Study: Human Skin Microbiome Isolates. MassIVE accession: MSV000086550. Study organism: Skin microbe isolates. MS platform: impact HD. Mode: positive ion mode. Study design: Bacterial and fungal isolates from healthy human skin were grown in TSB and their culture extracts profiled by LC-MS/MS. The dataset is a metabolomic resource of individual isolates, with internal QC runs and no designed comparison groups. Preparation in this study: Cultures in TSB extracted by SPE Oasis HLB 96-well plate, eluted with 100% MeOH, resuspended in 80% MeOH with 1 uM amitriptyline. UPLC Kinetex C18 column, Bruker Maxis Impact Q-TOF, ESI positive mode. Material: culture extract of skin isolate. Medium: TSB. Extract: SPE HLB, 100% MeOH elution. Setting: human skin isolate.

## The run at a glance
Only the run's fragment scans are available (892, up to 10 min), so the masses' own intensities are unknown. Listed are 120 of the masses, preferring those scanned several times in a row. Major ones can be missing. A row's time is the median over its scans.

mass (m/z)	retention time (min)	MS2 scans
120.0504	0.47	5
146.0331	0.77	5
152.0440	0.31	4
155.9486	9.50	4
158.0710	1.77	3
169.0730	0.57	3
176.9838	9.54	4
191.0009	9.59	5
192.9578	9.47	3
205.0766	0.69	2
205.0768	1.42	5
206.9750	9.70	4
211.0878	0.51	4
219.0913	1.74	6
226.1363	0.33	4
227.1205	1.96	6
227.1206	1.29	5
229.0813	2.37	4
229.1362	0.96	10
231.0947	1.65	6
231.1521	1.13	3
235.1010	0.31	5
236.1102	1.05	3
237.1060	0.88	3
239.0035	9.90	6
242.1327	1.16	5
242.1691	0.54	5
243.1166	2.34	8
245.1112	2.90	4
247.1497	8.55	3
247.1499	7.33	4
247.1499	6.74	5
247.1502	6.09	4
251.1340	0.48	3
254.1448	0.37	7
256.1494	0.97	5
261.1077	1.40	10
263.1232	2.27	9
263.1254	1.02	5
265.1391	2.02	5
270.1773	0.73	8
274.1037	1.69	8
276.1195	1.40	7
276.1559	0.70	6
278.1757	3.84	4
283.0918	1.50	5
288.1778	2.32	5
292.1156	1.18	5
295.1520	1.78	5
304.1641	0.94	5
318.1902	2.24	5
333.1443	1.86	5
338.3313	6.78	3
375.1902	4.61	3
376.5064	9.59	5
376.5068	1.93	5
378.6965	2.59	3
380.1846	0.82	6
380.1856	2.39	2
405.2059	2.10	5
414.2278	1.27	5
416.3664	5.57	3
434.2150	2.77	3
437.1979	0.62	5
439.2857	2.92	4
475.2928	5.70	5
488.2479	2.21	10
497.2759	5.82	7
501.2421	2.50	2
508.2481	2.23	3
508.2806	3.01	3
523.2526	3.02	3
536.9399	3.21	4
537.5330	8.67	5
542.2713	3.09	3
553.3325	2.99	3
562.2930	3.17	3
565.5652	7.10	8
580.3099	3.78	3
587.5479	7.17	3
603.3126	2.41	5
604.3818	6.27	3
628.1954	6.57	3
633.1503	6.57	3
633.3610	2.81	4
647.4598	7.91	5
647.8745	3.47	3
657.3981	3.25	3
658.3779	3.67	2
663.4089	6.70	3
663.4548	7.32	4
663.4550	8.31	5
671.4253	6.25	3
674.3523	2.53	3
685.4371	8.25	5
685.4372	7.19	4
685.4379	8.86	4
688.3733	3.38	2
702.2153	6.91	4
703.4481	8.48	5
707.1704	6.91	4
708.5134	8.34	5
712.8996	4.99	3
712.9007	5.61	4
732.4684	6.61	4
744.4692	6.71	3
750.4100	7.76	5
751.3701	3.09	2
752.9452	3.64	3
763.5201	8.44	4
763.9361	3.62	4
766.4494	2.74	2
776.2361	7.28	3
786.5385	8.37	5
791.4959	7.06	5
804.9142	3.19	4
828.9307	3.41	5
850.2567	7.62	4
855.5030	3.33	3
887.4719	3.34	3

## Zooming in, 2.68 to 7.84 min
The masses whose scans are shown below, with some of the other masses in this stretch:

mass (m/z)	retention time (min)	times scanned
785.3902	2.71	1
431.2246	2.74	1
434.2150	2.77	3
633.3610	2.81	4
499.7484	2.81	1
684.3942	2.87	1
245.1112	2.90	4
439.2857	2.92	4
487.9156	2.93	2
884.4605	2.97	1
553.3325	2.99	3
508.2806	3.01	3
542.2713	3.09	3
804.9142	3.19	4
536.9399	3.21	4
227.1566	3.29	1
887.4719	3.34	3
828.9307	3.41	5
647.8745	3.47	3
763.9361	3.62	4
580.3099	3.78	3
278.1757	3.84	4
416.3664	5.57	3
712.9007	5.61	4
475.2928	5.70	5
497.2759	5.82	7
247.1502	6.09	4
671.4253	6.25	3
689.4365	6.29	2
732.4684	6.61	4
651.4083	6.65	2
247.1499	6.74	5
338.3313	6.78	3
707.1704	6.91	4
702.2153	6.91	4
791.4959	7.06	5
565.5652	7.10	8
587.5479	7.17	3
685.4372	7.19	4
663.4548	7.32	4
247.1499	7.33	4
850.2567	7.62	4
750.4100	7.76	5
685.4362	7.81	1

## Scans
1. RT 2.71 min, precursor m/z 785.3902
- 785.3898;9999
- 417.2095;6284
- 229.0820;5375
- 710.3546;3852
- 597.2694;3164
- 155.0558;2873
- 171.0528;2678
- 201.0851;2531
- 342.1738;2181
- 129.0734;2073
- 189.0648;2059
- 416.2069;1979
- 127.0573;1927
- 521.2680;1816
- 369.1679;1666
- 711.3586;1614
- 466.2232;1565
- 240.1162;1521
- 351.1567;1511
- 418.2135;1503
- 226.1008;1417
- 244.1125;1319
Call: No confident match or formula.

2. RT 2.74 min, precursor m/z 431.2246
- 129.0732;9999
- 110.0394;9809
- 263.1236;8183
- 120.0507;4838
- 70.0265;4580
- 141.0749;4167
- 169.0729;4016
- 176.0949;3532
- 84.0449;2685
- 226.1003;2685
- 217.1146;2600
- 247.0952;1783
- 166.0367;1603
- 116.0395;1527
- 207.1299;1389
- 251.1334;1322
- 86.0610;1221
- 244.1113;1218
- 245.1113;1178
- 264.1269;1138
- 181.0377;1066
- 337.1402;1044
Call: Fragments with one fitting formula: 84.0449 C4H6NO+.

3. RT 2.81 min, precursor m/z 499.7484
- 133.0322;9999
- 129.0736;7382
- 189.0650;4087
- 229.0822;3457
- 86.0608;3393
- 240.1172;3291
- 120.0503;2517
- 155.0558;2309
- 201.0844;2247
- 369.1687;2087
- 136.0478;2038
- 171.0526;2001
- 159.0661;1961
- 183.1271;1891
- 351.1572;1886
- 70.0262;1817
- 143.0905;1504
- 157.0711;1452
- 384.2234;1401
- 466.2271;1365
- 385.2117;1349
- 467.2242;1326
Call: Fragments with one fitting formula: 159.0661 C8H7N4+.

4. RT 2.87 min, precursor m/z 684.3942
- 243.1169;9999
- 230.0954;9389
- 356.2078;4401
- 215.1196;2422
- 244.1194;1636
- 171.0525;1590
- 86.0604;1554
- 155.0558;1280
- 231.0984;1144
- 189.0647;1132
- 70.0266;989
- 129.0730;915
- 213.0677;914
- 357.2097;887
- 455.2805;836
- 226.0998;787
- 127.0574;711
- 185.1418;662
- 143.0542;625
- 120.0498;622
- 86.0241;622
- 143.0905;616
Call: Fragments with one fitting formula: 86.0604 C4H8NO+, 86.0241 C3H4NO2+.

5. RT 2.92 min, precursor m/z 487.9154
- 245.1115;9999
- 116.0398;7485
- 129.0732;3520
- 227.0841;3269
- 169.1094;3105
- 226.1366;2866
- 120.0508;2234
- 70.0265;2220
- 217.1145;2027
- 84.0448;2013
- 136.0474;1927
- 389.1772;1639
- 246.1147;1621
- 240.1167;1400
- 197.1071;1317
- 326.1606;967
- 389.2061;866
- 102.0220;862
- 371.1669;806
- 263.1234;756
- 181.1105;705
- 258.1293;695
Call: Fragments with one fitting formula: 84.0448 C4H6NO+.

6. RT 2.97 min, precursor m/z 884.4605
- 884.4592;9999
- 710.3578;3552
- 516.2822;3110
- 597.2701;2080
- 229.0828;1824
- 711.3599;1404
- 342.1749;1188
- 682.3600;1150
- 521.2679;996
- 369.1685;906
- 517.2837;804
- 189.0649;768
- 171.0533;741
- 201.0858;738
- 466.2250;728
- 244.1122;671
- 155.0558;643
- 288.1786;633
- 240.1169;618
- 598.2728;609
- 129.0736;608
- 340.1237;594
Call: Unknown.

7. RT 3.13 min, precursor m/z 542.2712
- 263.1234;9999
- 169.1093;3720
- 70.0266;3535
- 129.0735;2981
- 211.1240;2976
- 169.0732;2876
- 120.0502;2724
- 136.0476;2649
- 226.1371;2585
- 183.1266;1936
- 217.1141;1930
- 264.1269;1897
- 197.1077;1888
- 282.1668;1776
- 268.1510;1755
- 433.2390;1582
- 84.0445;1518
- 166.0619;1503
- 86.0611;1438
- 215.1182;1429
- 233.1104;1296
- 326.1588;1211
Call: Fragments with one fitting formula: 84.0445 C4H6NO+.

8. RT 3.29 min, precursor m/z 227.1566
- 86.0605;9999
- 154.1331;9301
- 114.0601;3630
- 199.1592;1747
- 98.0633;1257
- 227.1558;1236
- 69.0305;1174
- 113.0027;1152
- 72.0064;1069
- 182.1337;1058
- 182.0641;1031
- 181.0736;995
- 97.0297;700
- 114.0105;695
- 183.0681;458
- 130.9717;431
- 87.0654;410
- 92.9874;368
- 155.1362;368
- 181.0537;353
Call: Mass differences fit CH3NO to 182.1337.

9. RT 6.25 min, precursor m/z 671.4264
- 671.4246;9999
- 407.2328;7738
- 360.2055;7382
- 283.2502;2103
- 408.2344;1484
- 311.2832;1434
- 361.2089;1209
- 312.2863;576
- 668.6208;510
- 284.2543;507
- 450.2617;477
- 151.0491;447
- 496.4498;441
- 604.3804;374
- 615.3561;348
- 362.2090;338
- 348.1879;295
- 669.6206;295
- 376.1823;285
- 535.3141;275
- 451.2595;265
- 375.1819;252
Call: Tentative composition C34H65NaO9P+. This ion alone may not settle the call. Confidence 0.53.
Assigned peaks: m/z 407.2328 C21H37NaO4P+ | m/z 671.4246 precursor

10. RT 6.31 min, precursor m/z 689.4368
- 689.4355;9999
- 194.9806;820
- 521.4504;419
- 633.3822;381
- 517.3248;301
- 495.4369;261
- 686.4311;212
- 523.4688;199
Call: Tentative composition C34H67NaO10P+. A better scan would help confirm this.

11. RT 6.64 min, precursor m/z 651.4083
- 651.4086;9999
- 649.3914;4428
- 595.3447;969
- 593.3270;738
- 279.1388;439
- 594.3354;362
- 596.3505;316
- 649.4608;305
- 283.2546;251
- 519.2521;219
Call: Tentative composition C34H60NaO10+. A better scan would help confirm this.

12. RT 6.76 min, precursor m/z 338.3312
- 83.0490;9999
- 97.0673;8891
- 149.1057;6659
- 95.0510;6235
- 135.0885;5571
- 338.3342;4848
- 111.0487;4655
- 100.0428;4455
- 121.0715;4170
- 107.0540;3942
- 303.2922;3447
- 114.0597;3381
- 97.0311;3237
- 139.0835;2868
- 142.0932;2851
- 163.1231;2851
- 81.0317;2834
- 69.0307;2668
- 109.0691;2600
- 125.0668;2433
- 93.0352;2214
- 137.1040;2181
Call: Fragments with one fitting formula: 83.0490 C5H7O+.

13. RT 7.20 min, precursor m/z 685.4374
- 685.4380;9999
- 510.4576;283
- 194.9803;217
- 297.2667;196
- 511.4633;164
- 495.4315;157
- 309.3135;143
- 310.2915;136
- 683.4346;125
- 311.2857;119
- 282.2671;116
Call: Tentative composition C37H67O7P2+. A better scan would help confirm this.

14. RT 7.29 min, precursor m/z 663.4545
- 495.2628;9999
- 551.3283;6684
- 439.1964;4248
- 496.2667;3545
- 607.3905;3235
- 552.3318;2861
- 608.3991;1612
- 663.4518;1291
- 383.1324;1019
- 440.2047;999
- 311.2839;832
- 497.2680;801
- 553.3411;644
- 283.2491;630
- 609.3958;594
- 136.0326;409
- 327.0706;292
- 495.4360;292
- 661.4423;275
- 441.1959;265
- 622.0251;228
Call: The ion is C42H64O4P+. A better scan would help confirm this.

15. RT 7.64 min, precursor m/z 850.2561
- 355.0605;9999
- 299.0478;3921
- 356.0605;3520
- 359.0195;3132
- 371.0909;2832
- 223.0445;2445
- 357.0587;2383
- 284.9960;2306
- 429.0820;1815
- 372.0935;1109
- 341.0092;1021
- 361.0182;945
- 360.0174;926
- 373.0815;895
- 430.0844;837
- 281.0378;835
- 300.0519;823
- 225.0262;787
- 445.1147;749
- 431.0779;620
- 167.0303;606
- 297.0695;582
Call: Tentative composition C42H44NO18+. This ion alone may not settle the call. Confidence 0.78.
Assigned peaks: m/z 223.0445 C7H11O8+ | m/z 284.9960 C6H7NO12+• | m/z 356.0605 C14H14NO10+ | m/z 361.0182 C16H9O10+ | m/z 371.0909 C23H15O5+ | m/z 429.0820 C21H17O10+

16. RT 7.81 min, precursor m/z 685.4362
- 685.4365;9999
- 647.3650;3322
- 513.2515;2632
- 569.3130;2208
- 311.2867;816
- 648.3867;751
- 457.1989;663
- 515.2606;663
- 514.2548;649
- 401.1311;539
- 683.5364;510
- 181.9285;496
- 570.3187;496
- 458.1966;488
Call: Tentative composition C42H63NaO4P+. This ion alone may not settle the call.

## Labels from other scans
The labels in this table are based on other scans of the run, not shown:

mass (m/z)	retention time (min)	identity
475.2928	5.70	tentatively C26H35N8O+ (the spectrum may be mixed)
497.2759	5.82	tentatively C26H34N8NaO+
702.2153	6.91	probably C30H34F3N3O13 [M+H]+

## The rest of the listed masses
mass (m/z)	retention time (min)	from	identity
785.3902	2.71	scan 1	unknown
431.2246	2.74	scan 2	unknown
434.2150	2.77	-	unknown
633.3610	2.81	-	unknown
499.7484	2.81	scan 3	unknown
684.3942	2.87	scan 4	unknown
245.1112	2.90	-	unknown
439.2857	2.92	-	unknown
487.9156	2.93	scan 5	unknown
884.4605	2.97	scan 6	unknown
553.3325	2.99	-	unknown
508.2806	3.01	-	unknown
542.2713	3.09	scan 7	unknown
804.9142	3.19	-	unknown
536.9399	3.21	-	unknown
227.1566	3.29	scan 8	unknown
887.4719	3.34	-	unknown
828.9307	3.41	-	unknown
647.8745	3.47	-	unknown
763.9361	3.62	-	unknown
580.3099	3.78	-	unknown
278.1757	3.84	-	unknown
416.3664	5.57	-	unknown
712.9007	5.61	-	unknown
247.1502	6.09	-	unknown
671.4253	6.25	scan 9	tentatively C34H65NaO9P+
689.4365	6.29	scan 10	tentatively C34H67NaO10P+
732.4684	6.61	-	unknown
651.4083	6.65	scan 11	tentatively C34H60NaO10+
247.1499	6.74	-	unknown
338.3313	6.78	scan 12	unknown
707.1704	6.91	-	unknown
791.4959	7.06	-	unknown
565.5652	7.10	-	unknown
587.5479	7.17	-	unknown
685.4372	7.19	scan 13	tentatively C37H67O7P2+
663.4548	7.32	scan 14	probably C42H64O4P+
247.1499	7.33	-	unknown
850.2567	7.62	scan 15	tentatively C42H44NO18+
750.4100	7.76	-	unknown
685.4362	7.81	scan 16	tentatively C42H63NaO4P+